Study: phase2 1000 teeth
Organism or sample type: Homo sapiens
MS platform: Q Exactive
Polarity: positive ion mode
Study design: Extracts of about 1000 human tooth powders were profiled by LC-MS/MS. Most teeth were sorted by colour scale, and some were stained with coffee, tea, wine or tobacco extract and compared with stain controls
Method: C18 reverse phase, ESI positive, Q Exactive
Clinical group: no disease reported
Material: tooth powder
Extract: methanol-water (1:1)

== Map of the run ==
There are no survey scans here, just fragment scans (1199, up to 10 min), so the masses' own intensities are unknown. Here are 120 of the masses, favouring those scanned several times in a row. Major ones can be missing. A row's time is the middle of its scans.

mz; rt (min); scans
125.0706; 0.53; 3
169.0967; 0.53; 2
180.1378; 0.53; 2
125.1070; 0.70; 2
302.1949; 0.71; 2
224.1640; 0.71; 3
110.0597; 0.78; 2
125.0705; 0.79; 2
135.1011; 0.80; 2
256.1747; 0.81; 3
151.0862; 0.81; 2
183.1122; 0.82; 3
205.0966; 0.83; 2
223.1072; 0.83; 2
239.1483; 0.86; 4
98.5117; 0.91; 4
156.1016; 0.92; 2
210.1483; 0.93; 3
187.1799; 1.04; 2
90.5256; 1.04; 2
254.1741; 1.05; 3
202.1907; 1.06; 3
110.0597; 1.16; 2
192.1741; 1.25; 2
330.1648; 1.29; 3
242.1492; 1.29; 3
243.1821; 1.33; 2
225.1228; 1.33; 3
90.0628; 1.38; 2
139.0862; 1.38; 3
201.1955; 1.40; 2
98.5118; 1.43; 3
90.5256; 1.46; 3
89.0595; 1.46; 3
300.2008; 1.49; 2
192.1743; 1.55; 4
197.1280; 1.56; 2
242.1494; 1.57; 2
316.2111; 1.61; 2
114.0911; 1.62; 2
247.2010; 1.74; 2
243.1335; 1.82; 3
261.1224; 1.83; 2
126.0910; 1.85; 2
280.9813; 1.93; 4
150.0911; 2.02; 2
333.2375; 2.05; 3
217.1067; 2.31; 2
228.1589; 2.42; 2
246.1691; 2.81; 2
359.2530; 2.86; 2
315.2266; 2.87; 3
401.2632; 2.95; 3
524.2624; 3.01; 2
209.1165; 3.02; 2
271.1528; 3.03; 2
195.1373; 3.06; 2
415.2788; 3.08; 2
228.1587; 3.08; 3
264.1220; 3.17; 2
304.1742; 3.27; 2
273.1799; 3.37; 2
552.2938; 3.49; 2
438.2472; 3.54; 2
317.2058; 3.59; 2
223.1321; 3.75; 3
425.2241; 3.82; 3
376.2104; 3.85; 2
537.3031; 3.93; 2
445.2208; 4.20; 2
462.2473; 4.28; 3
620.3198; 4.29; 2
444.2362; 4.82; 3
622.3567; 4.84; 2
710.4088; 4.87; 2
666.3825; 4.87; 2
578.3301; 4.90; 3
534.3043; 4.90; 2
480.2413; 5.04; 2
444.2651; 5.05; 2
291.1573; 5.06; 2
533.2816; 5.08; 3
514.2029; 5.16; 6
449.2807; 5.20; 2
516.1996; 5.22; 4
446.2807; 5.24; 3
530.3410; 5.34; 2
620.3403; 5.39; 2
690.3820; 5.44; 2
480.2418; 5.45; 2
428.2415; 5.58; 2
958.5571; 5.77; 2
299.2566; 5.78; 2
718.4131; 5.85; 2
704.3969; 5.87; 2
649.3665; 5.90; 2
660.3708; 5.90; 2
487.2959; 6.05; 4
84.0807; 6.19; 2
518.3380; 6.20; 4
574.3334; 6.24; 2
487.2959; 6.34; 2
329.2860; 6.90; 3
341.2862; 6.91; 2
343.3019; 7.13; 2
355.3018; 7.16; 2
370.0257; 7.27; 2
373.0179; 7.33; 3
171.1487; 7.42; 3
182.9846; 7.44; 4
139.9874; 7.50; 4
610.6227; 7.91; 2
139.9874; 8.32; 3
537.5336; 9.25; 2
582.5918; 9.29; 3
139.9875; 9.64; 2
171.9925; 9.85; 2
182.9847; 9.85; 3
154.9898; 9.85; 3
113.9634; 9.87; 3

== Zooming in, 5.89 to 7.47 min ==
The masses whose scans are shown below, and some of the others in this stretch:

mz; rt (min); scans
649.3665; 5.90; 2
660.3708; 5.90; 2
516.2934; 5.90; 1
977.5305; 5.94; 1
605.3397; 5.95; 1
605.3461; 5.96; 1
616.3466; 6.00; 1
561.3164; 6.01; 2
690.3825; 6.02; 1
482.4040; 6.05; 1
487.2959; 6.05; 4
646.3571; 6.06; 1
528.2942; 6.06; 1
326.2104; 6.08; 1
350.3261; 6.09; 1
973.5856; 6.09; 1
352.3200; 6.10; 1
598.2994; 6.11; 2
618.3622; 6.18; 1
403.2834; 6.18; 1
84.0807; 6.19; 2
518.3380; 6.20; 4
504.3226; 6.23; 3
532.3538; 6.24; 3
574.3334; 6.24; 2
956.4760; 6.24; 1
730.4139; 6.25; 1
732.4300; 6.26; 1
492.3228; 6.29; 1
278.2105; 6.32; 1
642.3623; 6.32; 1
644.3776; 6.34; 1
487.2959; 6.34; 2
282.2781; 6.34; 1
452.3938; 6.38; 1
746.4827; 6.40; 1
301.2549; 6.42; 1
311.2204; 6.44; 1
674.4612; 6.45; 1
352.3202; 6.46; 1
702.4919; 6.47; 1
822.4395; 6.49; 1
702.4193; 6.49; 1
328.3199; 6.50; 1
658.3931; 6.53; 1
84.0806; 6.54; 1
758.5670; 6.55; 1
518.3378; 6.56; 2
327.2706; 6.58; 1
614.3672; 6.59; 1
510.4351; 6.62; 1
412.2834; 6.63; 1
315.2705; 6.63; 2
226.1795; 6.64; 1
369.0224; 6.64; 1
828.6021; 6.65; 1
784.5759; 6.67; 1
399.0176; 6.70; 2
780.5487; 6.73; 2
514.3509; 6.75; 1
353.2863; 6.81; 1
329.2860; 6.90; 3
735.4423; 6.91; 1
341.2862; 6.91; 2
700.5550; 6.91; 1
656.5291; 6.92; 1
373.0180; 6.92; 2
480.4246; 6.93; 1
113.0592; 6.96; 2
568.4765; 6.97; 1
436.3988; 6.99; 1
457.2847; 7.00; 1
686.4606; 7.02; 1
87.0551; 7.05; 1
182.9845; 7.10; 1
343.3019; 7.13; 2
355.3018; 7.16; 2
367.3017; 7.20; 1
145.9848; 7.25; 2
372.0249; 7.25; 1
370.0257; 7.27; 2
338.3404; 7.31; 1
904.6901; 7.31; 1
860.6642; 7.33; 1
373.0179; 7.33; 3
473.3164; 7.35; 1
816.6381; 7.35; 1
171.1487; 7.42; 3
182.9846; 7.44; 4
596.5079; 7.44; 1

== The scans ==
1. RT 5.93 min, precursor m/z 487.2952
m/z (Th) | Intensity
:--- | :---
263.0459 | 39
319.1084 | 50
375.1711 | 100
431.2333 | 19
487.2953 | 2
Tentatively CC(C)(C)c1cc2c(c(C(C)(C)C)c1)OP(=O)(O)Oc1c(cc(C(C)(C)C)cc1C(C)(C)C)C2 (C29H43O4P, [M+H]+). Confidence 0.54. Class: Organic phosphoric acids and derivatives.
Annotated peaks:
m/z 487.2953 C29H44O4P+ (precursor)
m/z 431.2333 C25H36O4P+ (loss of C4H8)
m/z 375.1711 C21H28O4P+
m/z 319.1084 C17H20O4P+
m/z 263.0459 C13H12O4P+
Possible structures for C29H43O4P [M+H]+ (probability):
54% CC(C)(C)c1cc2c(c(C(C)(C)C)c1)OP(=O)(O)Oc1c(cc(C(C)(C)C)cc1C(C)(C)C)C2
4% CC(C)(C)c1ccc2c(C(C)(C)C)c1Cc1c(C(C)(C)C)ccc(c1C(C)(C)C)OP(=O)(O)O2
4% COP1(=O)Oc2c(cc(C(C)(C)C)cc2C(C)(C)C)-c2cc(C(C)(C)C)cc(C(C)(C)C)c2O1
4% CC(C)(C)c1cc2c(c(C(C)(C)C)c1)Cc1c(cc(C(C)(C)C)cc1C(C)(C)C)OP(=O)(O)O2
34% not listed

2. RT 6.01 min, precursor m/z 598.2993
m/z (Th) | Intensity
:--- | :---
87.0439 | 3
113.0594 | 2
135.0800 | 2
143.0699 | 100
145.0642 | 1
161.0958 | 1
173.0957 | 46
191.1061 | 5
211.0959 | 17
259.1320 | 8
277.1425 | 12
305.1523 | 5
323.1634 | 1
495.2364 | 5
Tentatively C=C(C)C(=O)OCC(O)COc1ccc(C(C)(C)c2ccc(OCC(COC(=O)C(=C)C)OC(=O)C(=C)C)cc2)cc1 (C33H40O9, [M+NH4]+). Confidence 0.70.
Annotated peaks:
m/z 495.2364 C29H35O7+
m/z 305.1523 C21H21O2+
m/z 277.1425 C16H21O4+
m/z 259.1320 C16H19O3+
m/z 211.0959 C11H15O4+
m/z 191.1061 C12H15O2+
m/z 173.0957 C12H13O+
m/z 143.0699 C7H11O3+
Possible structures for C33H40O9 [M+NH4]+ (probability):
70% C=C(C)C(=O)OCC(O)COc1ccc(C(C)(C)c2ccc(OCC(COC(=O)C(=C)C)OC(=O)C(=C)C)cc2)cc1
5% C=C(C)OC(=O)CC(O)COc1ccc(C(C)(C)c2ccc(OCC(COC(=O)C(=C)C)OC(=O)C(=C)C)cc2)cc1
25% not listed

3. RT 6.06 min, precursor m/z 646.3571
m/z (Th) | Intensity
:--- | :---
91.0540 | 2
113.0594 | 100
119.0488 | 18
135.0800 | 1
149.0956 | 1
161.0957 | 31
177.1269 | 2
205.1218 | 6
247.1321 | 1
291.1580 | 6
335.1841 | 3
[M+NH4]+ of C35H48O10; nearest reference C=C(C)C(=O)OCCOCCOCCOc1ccc(C(C)(C)c2ccc(OCCOCCOCCOC(=O)C(=C)C)cc2)cc1, or a close isomer.
Annotated peaks:
m/z 335.1841 C19H27O5+
m/z 291.1580 C17H23O4+
m/z 205.1218 C13H17O2+
m/z 161.0957 C11H13O+
m/z 135.0800 C9H11O+
m/z 113.0594 C6H9O2+

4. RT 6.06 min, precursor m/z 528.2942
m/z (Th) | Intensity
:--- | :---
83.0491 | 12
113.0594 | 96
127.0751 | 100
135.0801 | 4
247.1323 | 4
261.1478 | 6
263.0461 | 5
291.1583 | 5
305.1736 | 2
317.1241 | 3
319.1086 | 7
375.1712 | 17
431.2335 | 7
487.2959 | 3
Ion C30H42NO7+, likely [M+NH4]+ of C30H38O7; structure open. Confidence 0.99.
Annotated peaks:
m/z 291.1583 C17H23O4+
m/z 261.1478 C16H21O3+
m/z 247.1323 C15H19O3+
m/z 135.0801 C9H11O+
m/z 127.0751 C7H11O2+
m/z 113.0594 C6H9O2+
m/z 83.0491 C5H7O+

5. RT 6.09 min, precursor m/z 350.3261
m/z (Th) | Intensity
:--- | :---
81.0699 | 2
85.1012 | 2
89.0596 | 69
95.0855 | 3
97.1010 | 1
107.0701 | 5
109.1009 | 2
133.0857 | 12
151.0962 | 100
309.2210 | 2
Tentatively 2-[2-(2-tridecoxyethoxy)ethoxy]ethanol, CCCCCCCCCCCCCOCCOCCOCCO or a related isomer (C19H40O4, [M+NH4]+). Confidence 0.50.
Annotated peaks:
m/z 151.0962 C6H15O4+
m/z 107.0701 C4H11O3+

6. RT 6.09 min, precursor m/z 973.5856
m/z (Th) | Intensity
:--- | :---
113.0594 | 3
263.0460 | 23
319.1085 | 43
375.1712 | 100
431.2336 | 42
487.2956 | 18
Comes out with scan 1, and the two masses fit one molecule, C29H43O4P, as [M+H]+ there and [2M+H]+ here. That would make the ion C58H87O8P2+.
Annotated peaks:
m/z 431.2336 C25H36O4P+
m/z 375.1712 C21H28O4P+
m/z 319.1085 C17H20O4P+
m/z 263.0460 C13H12O4P+

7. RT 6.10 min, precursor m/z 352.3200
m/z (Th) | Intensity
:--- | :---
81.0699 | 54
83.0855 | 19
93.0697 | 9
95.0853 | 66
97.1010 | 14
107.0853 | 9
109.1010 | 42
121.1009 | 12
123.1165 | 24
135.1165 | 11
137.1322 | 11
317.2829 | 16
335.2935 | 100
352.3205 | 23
A weak lead: FA 22:3, C22H38O2, [M+NH4]+. Confidence 0.55.
Annotated peaks:
m/z 352.3205 C22H42NO2+ (precursor)
m/z 335.2935 C22H39O2+ (loss of NH3)
m/z 317.2829 C22H37O+ (loss of H2O + NH3)
m/z 137.1322 C10H17+
m/z 135.1165 C10H15+
m/z 123.1165 C9H15+
m/z 121.1009 C9H13+
m/z 109.1010 C8H13+
m/z 107.0853 C8H11+
m/z 97.1010 C7H13+
m/z 95.0853 C7H11+
m/z 93.0697 C7H9+
m/z 83.0855 C6H11+
m/z 81.0699 C6H9+

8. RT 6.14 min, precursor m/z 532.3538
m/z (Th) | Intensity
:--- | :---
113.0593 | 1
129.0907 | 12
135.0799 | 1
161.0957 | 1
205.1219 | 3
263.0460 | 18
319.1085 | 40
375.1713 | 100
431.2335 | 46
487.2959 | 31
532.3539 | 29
Losses from the precursor: C2H7N to 487.2959. Low-mass fragments fit 129.0907 C7H13O2+. Ranked ion formulas (unconfirmed): C31H51NO4P+ 0.30.

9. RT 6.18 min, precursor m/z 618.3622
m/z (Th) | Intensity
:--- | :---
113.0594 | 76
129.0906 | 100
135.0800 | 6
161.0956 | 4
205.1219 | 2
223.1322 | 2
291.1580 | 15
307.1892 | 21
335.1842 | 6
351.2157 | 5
Ion C34H52NO9+, likely [M+NH4]+ of C34H48O9; structure open. Confidence 0.97.
Annotated peaks:
m/z 351.2157 C20H31O5+
m/z 335.1842 C19H27O5+
m/z 307.1892 C18H27O4+
m/z 291.1580 C17H23O4+
m/z 135.0800 C9H11O+
m/z 129.0906 C7H13O2+
m/z 113.0594 C6H9O2+

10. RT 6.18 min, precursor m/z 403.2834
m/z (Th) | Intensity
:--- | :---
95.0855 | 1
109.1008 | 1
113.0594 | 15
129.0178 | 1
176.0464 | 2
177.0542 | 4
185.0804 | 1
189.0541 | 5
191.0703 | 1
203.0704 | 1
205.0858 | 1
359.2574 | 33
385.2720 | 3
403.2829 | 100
Tentative composition C25H39O4+. Confidence 0.84.
Annotated peaks:
m/z 403.2829 C25H39O4+ (precursor)
m/z 385.2720 C25H37O3+ (loss of H2O)
m/z 359.2574 C23H35O3+ (loss of C2H4O)
m/z 189.0541 C11H9O3+
m/z 177.0542 C10H9O3+
m/z 129.0178 C5H5O4+
m/z 113.0594 C6H9O2+

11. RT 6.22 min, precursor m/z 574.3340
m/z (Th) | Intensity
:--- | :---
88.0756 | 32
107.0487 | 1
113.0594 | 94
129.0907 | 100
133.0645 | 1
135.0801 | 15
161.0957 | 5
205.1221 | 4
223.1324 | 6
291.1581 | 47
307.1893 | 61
Low-mass fragments fit 135.0801 C9H11O+, 129.0907 C7H13O2+, 113.0594 C6H9O2+, 88.0756 C4H10NO+. Ranked ion formulas (unconfirmed): C32H48NO8+ 0.26.

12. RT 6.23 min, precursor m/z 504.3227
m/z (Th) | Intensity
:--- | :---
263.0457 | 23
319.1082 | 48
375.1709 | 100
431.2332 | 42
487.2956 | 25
Tentatively CC(C)(C)c1cc2c(c(C(C)(C)C)c1)OP(=O)(O)Oc1c(cc(C(C)(C)C)cc1C(C)(C)C)C2 (C29H43O4P, [M+NH4]+). Confidence 0.63.
Annotated peaks:
m/z 487.2956 C29H44O4P+ (loss of NH3)
m/z 431.2332 C25H36O4P+ (loss of C4H11N)
m/z 375.1709 C21H28O4P+
m/z 319.1082 C17H20O4P+
m/z 263.0457 C13H12O4P+
Possible structures for C29H43O4P [M+NH4]+ (probability):
63% CC(C)(C)c1cc2c(c(C(C)(C)C)c1)OP(=O)(O)Oc1c(cc(C(C)(C)C)cc1C(C)(C)C)C2
37% not listed

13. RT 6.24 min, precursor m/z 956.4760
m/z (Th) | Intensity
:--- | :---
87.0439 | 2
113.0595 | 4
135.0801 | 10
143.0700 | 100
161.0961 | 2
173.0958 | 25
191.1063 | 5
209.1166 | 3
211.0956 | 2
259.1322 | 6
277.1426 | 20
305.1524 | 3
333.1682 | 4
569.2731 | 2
Ion C54H70NO14+, likely [M+NH4]+ of C54H66O14; structure open. Confidence 0.79. Class: Benzene and substituted derivatives.
Annotated peaks:
m/z 333.1682 C19H25O5+
m/z 277.1426 C16H21O4+
m/z 259.1322 C16H19O3+
m/z 191.1063 C12H15O2+
m/z 173.0958 C12H13O+
m/z 143.0700 C7H11O3+
m/z 135.0801 C9H11O+

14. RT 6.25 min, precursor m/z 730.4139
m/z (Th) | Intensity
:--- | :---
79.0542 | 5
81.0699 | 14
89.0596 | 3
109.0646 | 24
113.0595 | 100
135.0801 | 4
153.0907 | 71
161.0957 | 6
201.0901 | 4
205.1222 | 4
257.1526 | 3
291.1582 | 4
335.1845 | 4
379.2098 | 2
Tentative composition C40H60NO11+. Confidence 0.79.
Annotated peaks:
m/z 291.1582 C17H23O4+
m/z 201.0901 C13H13O2+
m/z 161.0957 C11H13O+
m/z 153.0907 C9H13O2+
m/z 113.0595 C6H9O2+
m/z 109.0646 C7H9O+
m/z 81.0699 C6H9+
m/z 79.0542 C6H7+

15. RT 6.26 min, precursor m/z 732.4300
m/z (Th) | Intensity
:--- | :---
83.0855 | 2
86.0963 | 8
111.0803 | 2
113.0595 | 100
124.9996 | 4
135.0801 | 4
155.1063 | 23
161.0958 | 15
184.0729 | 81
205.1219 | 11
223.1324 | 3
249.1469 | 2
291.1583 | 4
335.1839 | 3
Ranked ion formulas (unconfirmed): C40H62NO11+ 0.57. Assuming C40H62NO11+: peaks explained: 205.1219 C13H17O2+, 161.0958 C11H13O+, 155.1063 C9H15O2+, 135.0801 C9H11O+, 113.0595 C6H9O2+, 86.0963 C5H12N+.

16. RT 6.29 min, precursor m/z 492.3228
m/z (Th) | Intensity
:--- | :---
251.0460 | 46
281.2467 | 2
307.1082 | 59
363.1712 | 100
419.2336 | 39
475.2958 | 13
Tentatively bis(2,4-ditert-butylphenyl) hydrogen phosphate, CC(C)(C)c1ccc(OP(=O)(O)Oc2ccc(C(C)(C)C)cc2C(C)(C)C)c(C(C)(C)C)c1 (C28H43O4P, [M+NH4]+). Confidence 0.64. Class: Organic phosphoric acids and derivatives.
Annotated peaks:
m/z 475.2958 C28H44O4P+ (loss of NH3)
m/z 419.2336 C24H36O4P+ (loss of C4H11N)
m/z 363.1712 C20H28O4P+
m/z 307.1082 C16H20O4P+
m/z 251.0460 C12H12O4P+
Possible structures for C28H43O4P [M+NH4]+ (probability):
64% bis(2,4-ditert-butylphenyl) hydrogen phosphate, CC(C)(C)c1ccc(OP(=O)(O)Oc2ccc(C(C)(C)C)cc2C(C)(C)C)c(C(C)(C)C)c1
4% bis(2,6-ditert-butylphenyl) hydrogen phosphate, CC(C)(C)c1cccc(C(C)(C)C)c1OP(=O)(O)Oc1c(C(C)(C)C)cccc1C(C)(C)C
3% bis(3,5-ditert-butylphenyl) hydrogen phosphate, CC(C)(C)c1cc(OP(=O)(O)Oc2cc(C(C)(C)C)cc(C(C)(C)C)c2)cc(C(C)(C)C)c1
29% not listed

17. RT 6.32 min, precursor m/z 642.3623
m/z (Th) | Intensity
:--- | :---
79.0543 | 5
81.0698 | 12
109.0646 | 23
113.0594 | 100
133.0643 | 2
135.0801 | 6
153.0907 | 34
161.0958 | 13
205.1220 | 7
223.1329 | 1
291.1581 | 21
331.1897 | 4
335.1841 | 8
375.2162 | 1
Ranked ion formulas (unconfirmed): C36H52NO9+ 0.65. Assuming C36H52NO9+: assigned product ions: 335.1841 C19H27O5+, 291.1581 C17H23O4+, 205.1220 C13H17O2+, 161.0958 C11H13O+, 153.0907 C9H13O2+, 135.0801 C9H11O+, 113.0594 C6H9O2+, 109.0646 C7H9O+, 81.0698 C6H9+, 79.0543 C6H7+.

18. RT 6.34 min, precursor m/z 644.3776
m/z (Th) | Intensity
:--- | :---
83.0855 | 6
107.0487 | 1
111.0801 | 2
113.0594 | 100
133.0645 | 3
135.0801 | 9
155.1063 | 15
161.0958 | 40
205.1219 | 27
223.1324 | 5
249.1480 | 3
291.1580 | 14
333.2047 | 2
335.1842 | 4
Ranked ion formulas (unconfirmed): C36H54NO9+ 0.75. If right, neutral C36H50O9, [M+NH4]+. Assuming C36H54NO9+: peaks explained: 291.1580 C17H23O4+, 223.1324 C13H19O3+, 205.1219 C13H17O2+, 161.0958 C11H13O+, 155.1063 C9H15O2+, 135.0801 C9H11O+, 113.0594 C6H9O2+, 83.0855 C6H11+.

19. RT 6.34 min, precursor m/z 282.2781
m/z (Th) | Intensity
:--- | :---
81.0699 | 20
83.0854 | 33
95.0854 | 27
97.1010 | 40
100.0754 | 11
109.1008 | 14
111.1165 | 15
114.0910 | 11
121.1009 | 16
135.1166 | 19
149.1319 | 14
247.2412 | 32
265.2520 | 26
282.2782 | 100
A weak lead: FA 18:1 amide, C18H35NO, [M+H]+. Confidence 0.52.
Annotated peaks:
m/z 282.2782 C18H36NO+ (precursor)
m/z 265.2520 C18H33O+ (loss of NH3)
m/z 247.2412 C18H31+ (loss of H2O + NH3)
m/z 149.1319 C11H17+
m/z 135.1166 C10H15+
m/z 121.1009 C9H13+
m/z 114.0910 C6H12NO+
m/z 111.1165 C8H15+
m/z 109.1008 C8H13+
m/z 100.0754 C5H10NO+
m/z 97.1010 C7H13+
m/z 95.0854 C7H11+
m/z 83.0854 C6H11+
m/z 81.0699 C6H9+

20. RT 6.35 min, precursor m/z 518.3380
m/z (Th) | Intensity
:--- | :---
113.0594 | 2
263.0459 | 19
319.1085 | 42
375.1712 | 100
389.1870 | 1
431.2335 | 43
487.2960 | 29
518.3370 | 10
Losses from the precursor: CH5N to 487.2960. Ranked ion formulas (unconfirmed): C30H49NO4P+ 0.42.

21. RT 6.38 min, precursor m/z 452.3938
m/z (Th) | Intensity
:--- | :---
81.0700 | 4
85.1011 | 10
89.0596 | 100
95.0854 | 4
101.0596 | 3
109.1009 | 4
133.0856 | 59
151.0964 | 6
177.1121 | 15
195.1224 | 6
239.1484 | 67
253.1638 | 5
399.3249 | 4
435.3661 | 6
[M+NH4]+ of C24H50O6; probably CCCCCCCCCCCCCCOCCOCCOCCOCCOCCO or a near isomer. Confidence 0.73.
Annotated peaks:
m/z 435.3661 C24H51O6+ (loss of NH3)
m/z 253.1638 C11H25O6+
m/z 239.1484 C10H23O6+
m/z 195.1224 C8H19O5+
m/z 151.0964 C6H15O4+
m/z 109.1009 C8H13+
m/z 85.1011 C6H13+

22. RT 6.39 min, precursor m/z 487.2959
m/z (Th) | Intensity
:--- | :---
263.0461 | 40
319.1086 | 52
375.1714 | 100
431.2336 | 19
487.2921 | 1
Tentatively CC(C)(C)c1cc2c(c(C(C)(C)C)c1)OP(=O)(O)Oc1c(cc(C(C)(C)C)cc1C(C)(C)C)C2 (C29H43O4P, [M+H]+). Confidence 0.54. Class: Organic phosphoric acids and derivatives.
Annotated peaks:
m/z 487.2921 C29H44O4P+ (precursor)
m/z 431.2336 C25H36O4P+ (loss of C4H8)
m/z 375.1714 C21H28O4P+
m/z 319.1086 C17H20O4P+
m/z 263.0461 C13H12O4P+
Possible structures for C29H43O4P [M+H]+ (probability):
54% CC(C)(C)c1cc2c(c(C(C)(C)C)c1)OP(=O)(O)Oc1c(cc(C(C)(C)C)cc1C(C)(C)C)C2
4% CC(C)(C)c1ccc2c(C(C)(C)C)c1Cc1c(C(C)(C)C)ccc(c1C(C)(C)C)OP(=O)(O)O2
4% COP1(=O)Oc2c(cc(C(C)(C)C)cc2C(C)(C)C)-c2cc(C(C)(C)C)cc(C(C)(C)C)c2O1
4% CC(C)(C)c1cc2c(c(C(C)(C)C)c1)Cc1c(cc(C(C)(C)C)cc1C(C)(C)C)OP(=O)(O)O2
34% not listed

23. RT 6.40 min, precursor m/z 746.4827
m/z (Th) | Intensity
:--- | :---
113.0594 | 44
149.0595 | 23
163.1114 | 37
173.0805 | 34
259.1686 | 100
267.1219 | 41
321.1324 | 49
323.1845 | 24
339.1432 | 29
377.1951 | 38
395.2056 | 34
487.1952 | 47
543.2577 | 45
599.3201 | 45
Ion C42H68NO10+, likely [M+NH4]+ of C42H64O10; structure open. Confidence 0.88.
Annotated peaks:
m/z 395.2056 C21H31O7+
m/z 377.1951 C21H29O6+
m/z 339.1432 C17H23O7+
m/z 323.1845 C18H27O5+
m/z 321.1324 C17H21O6+
m/z 267.1219 C14H19O5+
m/z 259.1686 C17H23O2+
m/z 173.0805 C8H13O4+
m/z 163.1114 C11H15O+
m/z 149.0595 C9H9O2+
m/z 113.0594 C6H9O2+
Possible structures for C42H64O10 [M+NH4]+ (probability):
6% CC(C)(C)c1cc(CCC(=O)OCC(CO)(COC(=O)CCO)COC(=O)CCc2cc(C(C)(C)C)c(O)c(C(C)(C)C)c2)cc(C(C)(C)C)c1O (in silico)
6% CC(C)(C)c1cc(CCC(=O)OCC(CO)(COCCC(=O)O)COC(=O)CCc2cc(C(C)(C)C)c(O)c(C(C)(C)C)c2)cc(C(C)(C)C)c1O (in silico)
88% not listed

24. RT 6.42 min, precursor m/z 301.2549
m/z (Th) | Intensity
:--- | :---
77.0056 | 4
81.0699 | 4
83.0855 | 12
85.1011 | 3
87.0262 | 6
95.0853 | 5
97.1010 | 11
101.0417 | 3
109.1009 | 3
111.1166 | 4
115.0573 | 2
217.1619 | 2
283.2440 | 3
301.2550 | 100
Ion C18H37OS+, likely [M+H]+ of C18H36OS; structure open. Confidence 0.75.
Annotated peaks:
m/z 301.2550 C18H37OS+ (precursor)
m/z 283.2440 C18H35S+ (loss of H2O)
m/z 217.1619 C12H25OS+ (loss of C6H12)
m/z 115.0573 C6H11S+
m/z 111.1166 C8H15+
m/z 109.1009 C8H13+
m/z 101.0417 C5H9S+
m/z 97.1010 C7H13+
m/z 95.0853 C7H11+
m/z 87.0262 C4H7S+
m/z 85.1011 C6H13+
m/z 83.0855 C6H11+
m/z 81.0699 C6H9+
m/z 77.0056 C2H5OS+

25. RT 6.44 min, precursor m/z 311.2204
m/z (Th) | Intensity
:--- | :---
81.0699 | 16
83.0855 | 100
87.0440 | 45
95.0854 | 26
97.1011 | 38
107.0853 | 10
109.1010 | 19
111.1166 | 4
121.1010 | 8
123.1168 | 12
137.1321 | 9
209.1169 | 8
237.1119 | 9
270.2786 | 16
Ion C18H31O4+, likely [M+H]+ of C18H30O4; structure open. Confidence 0.71.
Annotated peaks:
m/z 209.1169 C12H17O3+
m/z 137.1321 C10H17+
m/z 123.1168 C9H15+
m/z 121.1010 C9H13+
m/z 111.1166 C8H15+
m/z 109.1010 C8H13+
m/z 107.0853 C8H11+
m/z 97.1011 C7H13+
m/z 95.0854 C7H11+
m/z 87.0440 C4H7O2+
m/z 83.0855 C6H11+
m/z 81.0699 C6H9+
Possible structures for C18H30O4 [M+H]+ (probability):
26% 10-(2-methylprop-2-enoyloxy)decyl 2-methylprop-2-enoate, C=C(C)C(=O)OCCCCCCCCCCOC(=O)C(=C)C
3% C=C(C)C(=O)OCCC(CCCCC)CCOC(=O)C(=C)C
3% C=C(C)C(=O)OCC(CCC)(CCCC)COC(=O)C(=C)C
68% not listed

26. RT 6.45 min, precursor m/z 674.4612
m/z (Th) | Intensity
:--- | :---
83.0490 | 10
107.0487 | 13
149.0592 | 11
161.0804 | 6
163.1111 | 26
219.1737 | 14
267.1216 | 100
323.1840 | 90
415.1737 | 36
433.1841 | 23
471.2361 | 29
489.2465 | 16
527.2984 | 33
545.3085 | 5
Likely CC(C)(C)c1cc(CCC(=O)OCC(CO)(CO)COC(=O)CCc2cc(C(C)(C)C)c(O)c(C(C)(C)C)c2)cc(C(C)(C)C)c1O (C39H60O8, [M+NH4]+). Confidence 0.77. Class: Benzene and substituted derivatives.
Annotated peaks:
m/z 545.3085 C31H45O8+
m/z 489.2465 C27H37O8+
m/z 433.1841 C23H29O8+
m/z 323.1840 C18H27O5+
m/z 267.1216 C14H19O5+
m/z 219.1737 C15H23O+ from *Cc1cc(C(C)(C)C)c(O)c(C(C)(C)C)c1
m/z 163.1111 C11H15O+
m/z 161.0804 C7H13O4+
m/z 149.0592 C9H9O2+
m/z 107.0487 C7H7O+ hydroxybenzyl
m/z 83.0490 C5H7O+
Possible structures for C39H60O8 [M+NH4]+ (probability):
77% CC(C)(C)c1cc(CCC(=O)OCC(CO)(CO)COC(=O)CCc2cc(C(C)(C)C)c(O)c(C(C)(C)C)c2)cc(C(C)(C)C)c1O
23% not listed

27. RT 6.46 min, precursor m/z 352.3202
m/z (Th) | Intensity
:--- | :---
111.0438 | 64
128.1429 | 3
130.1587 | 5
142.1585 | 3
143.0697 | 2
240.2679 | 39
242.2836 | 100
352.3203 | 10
The ion is C22H42NO2+. Confidence 1.00.
Annotated peaks:
m/z 352.3203 C22H42NO2+ (precursor)
m/z 242.2836 C16H36N+
m/z 240.2679 C16H34N+
m/z 130.1587 C8H20N+
m/z 111.0438 C6H7O2+

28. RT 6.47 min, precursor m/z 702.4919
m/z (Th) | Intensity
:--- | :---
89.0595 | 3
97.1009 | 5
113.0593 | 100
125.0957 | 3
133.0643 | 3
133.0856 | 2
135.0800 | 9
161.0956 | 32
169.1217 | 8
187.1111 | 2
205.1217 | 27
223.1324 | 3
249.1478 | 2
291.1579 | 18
Tentative composition C41H68NO8+. Confidence 0.68.
Annotated peaks:
m/z 291.1579 C17H23O4+
m/z 205.1217 C13H17O2+
m/z 169.1217 C10H17O2+
m/z 161.0956 C11H13O+
m/z 135.0800 C9H11O+
m/z 113.0593 C6H9O2+
m/z 97.1009 C7H13+

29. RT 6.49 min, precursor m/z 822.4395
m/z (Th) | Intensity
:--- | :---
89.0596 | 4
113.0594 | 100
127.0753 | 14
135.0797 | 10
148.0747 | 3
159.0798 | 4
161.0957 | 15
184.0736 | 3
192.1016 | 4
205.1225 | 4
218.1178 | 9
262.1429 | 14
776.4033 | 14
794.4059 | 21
Low-mass fragments fit 127.0753 C7H11O2+, 113.0594 C6H9O2+.

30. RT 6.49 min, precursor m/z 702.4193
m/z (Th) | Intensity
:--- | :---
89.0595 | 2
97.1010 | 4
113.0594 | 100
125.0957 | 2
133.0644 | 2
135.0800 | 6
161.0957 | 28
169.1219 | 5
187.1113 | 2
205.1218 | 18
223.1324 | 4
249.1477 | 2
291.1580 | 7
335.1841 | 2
Tentative composition C39H60NO10+. Confidence 0.51.
Annotated peaks:
m/z 291.1580 C17H23O4+
m/z 205.1218 C13H17O2+
m/z 169.1219 C10H17O2+
m/z 161.0957 C11H13O+
m/z 135.0800 C9H11O+
m/z 113.0594 C6H9O2+
m/z 97.1010 C7H13+

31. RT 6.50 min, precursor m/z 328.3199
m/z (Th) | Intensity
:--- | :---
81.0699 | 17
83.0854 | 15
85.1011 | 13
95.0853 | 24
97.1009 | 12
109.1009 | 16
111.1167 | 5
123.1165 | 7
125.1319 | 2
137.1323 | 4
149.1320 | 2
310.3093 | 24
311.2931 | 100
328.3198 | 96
[M+H]+ of C20H41NO2; probably NAE 18:0, CCCCCCCCCCCCCCCCCC(=O)NCCO or a near isomer. Confidence 0.82. Class: Organonitrogen compounds.
Annotated peaks:
m/z 328.3198 C20H42NO2+ (precursor)
m/z 311.2931 C20H39O2+ (loss of NH3)
m/z 310.3093 C20H40NO+ (loss of H2O)
m/z 137.1323 C10H17+
m/z 123.1165 C9H15+
m/z 111.1167 C8H15+
m/z 109.1009 C8H13+
m/z 97.1009 C7H13+
m/z 95.0853 C7H11+
m/z 85.1011 C6H13+
m/z 83.0854 C6H11+
m/z 81.0699 C6H9+

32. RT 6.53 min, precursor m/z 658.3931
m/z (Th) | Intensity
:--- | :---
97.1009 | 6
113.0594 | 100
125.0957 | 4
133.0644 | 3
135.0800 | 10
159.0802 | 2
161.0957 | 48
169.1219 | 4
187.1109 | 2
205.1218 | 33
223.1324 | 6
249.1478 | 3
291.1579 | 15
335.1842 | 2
Ranked ion formulas (unconfirmed): C37H56NO9+ 0.73. If right, neutral C37H52O9, [M+NH4]+. Assuming C37H56NO9+: fragment formulas: 291.1579 C17H23O4+, 223.1324 C13H19O3+, 205.1218 C13H17O2+, 161.0957 C11H13O+, 135.0800 C9H11O+, 125.0957 C8H13O+, 113.0594 C6H9O2+, 97.1009 C7H13+.

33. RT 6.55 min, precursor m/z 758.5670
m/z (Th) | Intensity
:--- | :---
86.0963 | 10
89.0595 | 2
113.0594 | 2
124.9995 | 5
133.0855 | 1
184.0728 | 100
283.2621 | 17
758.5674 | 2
[M+H]+ of PC 34:2, C42H80NO8P (rule-based lipid annotation).
Annotated peaks:
m/z 758.5674 C42H81NO8P+ (precursor)
m/z 283.2621 C18H35O2+
m/z 184.0728 C5H15NO4P+
m/z 124.9995 C2H6O4P+
m/z 86.0963 C5H12N+

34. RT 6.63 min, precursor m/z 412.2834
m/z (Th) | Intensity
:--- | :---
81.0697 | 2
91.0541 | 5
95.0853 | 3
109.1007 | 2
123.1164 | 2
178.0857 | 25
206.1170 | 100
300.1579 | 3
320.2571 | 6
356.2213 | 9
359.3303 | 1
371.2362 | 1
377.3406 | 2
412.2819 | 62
Ion C26H38NO3+, likely [M+H]+ of C26H37NO3; structure open. Confidence 0.98.
Annotated peaks:
m/z 412.2819 C26H38NO3+ (precursor)
m/z 356.2213 C22H30NO3+ (loss of C4H8)
m/z 320.2571 C20H34NO2+ (loss of C6H4O)
m/z 206.1170 C12H16NO2+
m/z 178.0857 C10H12NO2+
m/z 91.0541 C7H7+

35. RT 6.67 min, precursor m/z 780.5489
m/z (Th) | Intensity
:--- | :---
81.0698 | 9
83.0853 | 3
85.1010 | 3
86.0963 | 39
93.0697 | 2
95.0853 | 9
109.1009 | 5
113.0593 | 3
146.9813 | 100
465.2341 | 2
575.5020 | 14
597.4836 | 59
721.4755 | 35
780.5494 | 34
Ion C42H80NNaO8P+, likely [M+Na]+ of C42H80NO8P; structure open. Confidence 0.98.
Annotated peaks:
m/z 780.5494 C42H80NNaO8P+ (precursor)
m/z 721.4755 C39H71NaO8P+ (loss of C3H9N)
m/z 575.5020 C37H67O4+
m/z 146.9813 C2H5NaO4P+
m/z 109.1009 C8H13+
m/z 95.0853 C7H11+
m/z 86.0963 C5H12N+
m/z 81.0698 C6H9+

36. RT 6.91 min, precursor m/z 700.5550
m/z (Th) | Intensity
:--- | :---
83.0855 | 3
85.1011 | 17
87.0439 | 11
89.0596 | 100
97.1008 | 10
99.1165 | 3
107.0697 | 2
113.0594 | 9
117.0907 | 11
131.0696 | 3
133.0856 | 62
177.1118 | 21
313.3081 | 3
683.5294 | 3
Ion C36H78NO11+, likely [M+NH4]+ of C36H74O11; structure open. Confidence 0.96.
Annotated peaks:
m/z 177.1118 C8H17O4+
m/z 133.0856 C6H13O3+
m/z 117.0907 C6H13O2+
m/z 113.0594 C6H9O2+
m/z 97.1008 C7H13+
m/z 89.0596 C4H9O2+
m/z 87.0439 C4H7O2+
m/z 85.1011 C6H13+
Possible structures for C36H74O11 [M+NH4]+ (probability):
50% CCCCCCCCCCCCCCCCOCCOCCOCCOCCOCCOCCOCCOCCOCCOCCO
50% not listed

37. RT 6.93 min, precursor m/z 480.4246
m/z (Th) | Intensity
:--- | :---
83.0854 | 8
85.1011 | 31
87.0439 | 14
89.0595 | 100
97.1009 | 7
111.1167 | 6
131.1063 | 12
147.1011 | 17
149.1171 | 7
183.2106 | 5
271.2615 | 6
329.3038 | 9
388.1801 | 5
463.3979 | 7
Ion C26H58NO6+, likely [M+NH4]+ of C26H54O6; structure open. Confidence 0.93.
Annotated peaks:
m/z 463.3979 C26H55O6+ (loss of NH3)
m/z 183.2106 C13H27+
m/z 149.1171 C7H17O3+
m/z 147.1011 C7H15O3+
m/z 131.1063 C7H15O2+
m/z 111.1167 C8H15+
m/z 97.1009 C7H13+
m/z 87.0439 C4H7O2+
m/z 85.1011 C6H13+
m/z 83.0854 C6H11+
Possible structures for C26H54O6 [M+NH4]+ (probability):
44% CCCCCCCCCCCCCOCC(C)OCC(C)OCC(C)OCCOCCO
56% not listed

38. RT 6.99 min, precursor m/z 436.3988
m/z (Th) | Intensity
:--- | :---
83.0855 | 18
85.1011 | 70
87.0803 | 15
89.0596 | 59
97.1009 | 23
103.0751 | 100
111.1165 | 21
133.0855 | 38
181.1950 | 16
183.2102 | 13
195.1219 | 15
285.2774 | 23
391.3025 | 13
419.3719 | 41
Ion C24H54NO5+, likely [M+NH4]+ of C24H50O5; structure open. Confidence 0.96. Class: Organooxygen compounds.
Annotated peaks:
m/z 419.3719 C24H51O5+ (loss of NH3)
m/z 195.1219 C8H19O5+
m/z 183.2102 C13H27+
m/z 181.1950 C13H25+
m/z 111.1165 C8H15+
m/z 103.0751 C5H11O2+
m/z 97.1009 C7H13+
m/z 87.0803 C5H11O+
m/z 85.1011 C6H13+
m/z 83.0855 C6H11+

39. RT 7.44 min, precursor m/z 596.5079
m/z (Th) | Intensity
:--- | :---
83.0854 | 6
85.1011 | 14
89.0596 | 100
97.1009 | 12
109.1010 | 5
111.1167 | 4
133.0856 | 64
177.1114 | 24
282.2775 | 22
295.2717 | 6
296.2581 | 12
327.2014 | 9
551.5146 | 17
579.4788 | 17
The ion is C32H70NO8+. Confidence 1.00.
Annotated peaks:
m/z 327.2014 C14H31O8+
m/z 296.2581 C18H34NO2+
m/z 282.2775 C18H36NO+
m/z 109.1010 C8H13+
m/z 97.1009 C7H13+
m/z 85.1011 C6H13+
m/z 83.0854 C6H11+

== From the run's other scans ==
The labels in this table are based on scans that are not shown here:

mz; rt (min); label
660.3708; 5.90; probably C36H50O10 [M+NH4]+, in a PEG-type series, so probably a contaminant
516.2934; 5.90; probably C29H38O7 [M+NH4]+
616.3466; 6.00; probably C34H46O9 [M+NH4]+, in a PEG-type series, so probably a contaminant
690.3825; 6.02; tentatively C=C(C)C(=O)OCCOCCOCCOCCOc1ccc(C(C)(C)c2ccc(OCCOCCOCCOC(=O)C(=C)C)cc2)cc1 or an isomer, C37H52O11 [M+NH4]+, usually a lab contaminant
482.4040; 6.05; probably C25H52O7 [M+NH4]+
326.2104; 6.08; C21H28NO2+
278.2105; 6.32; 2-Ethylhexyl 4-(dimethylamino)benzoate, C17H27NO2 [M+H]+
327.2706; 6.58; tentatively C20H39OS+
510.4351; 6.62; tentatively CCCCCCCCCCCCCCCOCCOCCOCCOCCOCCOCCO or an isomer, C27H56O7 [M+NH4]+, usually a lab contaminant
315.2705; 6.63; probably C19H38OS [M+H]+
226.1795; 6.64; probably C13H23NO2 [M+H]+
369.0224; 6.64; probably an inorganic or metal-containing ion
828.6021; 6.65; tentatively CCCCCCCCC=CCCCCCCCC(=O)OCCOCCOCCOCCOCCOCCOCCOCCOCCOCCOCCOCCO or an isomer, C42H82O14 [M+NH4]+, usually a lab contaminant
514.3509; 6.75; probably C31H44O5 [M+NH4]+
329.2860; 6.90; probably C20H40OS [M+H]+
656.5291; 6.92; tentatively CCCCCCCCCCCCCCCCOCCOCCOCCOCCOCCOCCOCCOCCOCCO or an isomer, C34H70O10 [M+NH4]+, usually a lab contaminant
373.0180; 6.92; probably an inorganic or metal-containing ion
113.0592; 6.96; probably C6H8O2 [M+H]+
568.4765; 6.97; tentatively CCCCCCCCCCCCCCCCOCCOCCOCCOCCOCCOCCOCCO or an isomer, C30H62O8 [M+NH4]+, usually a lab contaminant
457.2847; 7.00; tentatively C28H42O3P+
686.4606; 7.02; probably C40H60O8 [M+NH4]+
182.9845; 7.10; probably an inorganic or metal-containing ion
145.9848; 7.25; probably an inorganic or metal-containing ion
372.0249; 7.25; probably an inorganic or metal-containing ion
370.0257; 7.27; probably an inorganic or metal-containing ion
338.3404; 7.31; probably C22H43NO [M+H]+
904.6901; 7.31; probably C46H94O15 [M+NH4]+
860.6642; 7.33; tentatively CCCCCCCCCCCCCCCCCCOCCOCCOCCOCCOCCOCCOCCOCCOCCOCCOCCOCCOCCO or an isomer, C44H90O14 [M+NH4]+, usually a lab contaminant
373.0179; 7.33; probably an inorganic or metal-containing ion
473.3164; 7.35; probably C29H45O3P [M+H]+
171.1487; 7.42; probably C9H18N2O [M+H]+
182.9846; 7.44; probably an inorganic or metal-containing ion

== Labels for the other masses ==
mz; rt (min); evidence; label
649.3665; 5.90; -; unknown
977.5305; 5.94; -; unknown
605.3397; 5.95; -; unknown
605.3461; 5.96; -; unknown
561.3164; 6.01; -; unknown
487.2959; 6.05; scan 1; tentatively CC(C)(C)c1cc2c(c(C(C)(C)C)c1)OP(=O)(O)Oc1c(cc(C(C)(C)C)cc1C(C)(C)C)C2, C29H43O4P [M+H]+, usually a lab contaminant
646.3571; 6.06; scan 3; tentatively C=C(C)C(=O)OCCOCCOCCOc1ccc(C(C)(C)c2ccc(OCCOCCOCCOC(=O)C(=C)C)cc2)cc1 or an isomer, C35H48O10 [M+NH4]+
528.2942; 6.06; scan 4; probably C30H38O7 [M+NH4]+, in a PEG-type series, so probably a contaminant
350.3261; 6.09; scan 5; tentatively 2-[2-(2-tridecoxyethoxy)ethoxy]ethanol or an isomer, C19H40O4 [M+NH4]+, usually a lab contaminant
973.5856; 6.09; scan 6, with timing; probably [2M+H]+ of the molecule that gives 487.2959 (C29H43O4P), usually a lab contaminant
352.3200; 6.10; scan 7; tentatively FA 22:3, C22H38O2 [M+NH4]+
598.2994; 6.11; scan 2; tentatively C=C(C)C(=O)OCC(O)COc1ccc(C(C)(C)c2ccc(OCC(COC(=O)C(=C)C)OC(=O)C(=C)C)cc2)cc1, C33H40O9 [M+NH4]+
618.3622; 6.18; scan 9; probably C34H48O9 [M+NH4]+
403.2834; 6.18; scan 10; tentatively C25H39O4+
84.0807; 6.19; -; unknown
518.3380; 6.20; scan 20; unknown
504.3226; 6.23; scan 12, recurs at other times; tentatively CC(C)(C)c1cc2c(c(C(C)(C)C)c1)OP(=O)(O)Oc1c(cc(C(C)(C)C)cc1C(C)(C)C)C2, C29H43O4P [M+NH4]+, usually a lab contaminant (perhaps background, or a peak's tail)
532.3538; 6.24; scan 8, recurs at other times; unknown (perhaps background, or a peak's tail)
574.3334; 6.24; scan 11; unknown
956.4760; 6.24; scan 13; probably C54H66O14 [M+NH4]+
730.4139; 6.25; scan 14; tentatively C40H60NO11+
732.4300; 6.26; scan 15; unknown
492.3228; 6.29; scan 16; tentatively bis(2,4-ditert-butylphenyl) hydrogen phosphate, C28H43O4P [M+NH4]+, usually a lab contaminant
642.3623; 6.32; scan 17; unknown
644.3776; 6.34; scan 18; unknown
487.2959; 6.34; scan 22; tentatively CC(C)(C)c1cc2c(c(C(C)(C)C)c1)OP(=O)(O)Oc1c(cc(C(C)(C)C)cc1C(C)(C)C)C2, C29H43O4P [M+H]+, usually a lab contaminant
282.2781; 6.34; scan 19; tentatively FA 18:1 amide, C18H35NO [M+H]+, usually a lab contaminant
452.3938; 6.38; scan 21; likely CCCCCCCCCCCCCCOCCOCCOCCOCCOCCO or an isomer, C24H50O6 [M+NH4]+, usually a lab contaminant
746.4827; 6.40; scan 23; probably C42H64O10 [M+NH4]+
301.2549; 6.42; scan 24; probably C18H36OS [M+H]+
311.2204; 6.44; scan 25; probably C18H30O4 [M+H]+
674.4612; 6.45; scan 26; likely CC(C)(C)c1cc(CCC(=O)OCC(CO)(CO)COC(=O)CCc2cc(C(C)(C)C)c(O)c(C(C)(C)C)c2)cc(C(C)(C)C)c1O, C39H60O8 [M+NH4]+, usually a lab contaminant
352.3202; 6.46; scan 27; C22H42NO2+
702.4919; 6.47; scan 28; tentatively C41H68NO8+
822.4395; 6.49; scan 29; unknown
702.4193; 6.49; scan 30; tentatively C39H60NO10+
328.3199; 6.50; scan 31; likely NAE 18:0 or an isomer, C20H41NO2 [M+H]+
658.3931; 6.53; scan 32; unknown
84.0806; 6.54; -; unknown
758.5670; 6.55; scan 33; PC 34:2, C42H80NO8P [M+H]+
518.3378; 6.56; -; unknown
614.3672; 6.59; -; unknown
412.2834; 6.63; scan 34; probably C26H37NO3 [M+H]+
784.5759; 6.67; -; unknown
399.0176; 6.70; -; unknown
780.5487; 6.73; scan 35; probably C42H80NO8P [M+Na]+
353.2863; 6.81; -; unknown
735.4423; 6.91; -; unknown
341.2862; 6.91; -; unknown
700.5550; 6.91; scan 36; probably C36H74O11 [M+NH4]+
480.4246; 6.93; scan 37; probably C26H54O6 [M+NH4]+
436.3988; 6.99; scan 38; probably C24H50O5 [M+NH4]+
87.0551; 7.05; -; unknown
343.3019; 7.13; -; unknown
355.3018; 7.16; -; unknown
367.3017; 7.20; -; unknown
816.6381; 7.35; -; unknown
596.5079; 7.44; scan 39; C32H70NO8+

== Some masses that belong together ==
- At 6.05 min, 2 masses probably come from one molecule, tentatively CC(C)(C)c1cc2c(c(C(C)(C)C)c1)OP(=O)(O)Oc1c(cc(C(C)(C)C)cc1C(C)(C)C)C2 (C29H43O4P), usually a lab contaminant: 487.2959 [M+H]+ and 973.5856 [2M+H]+.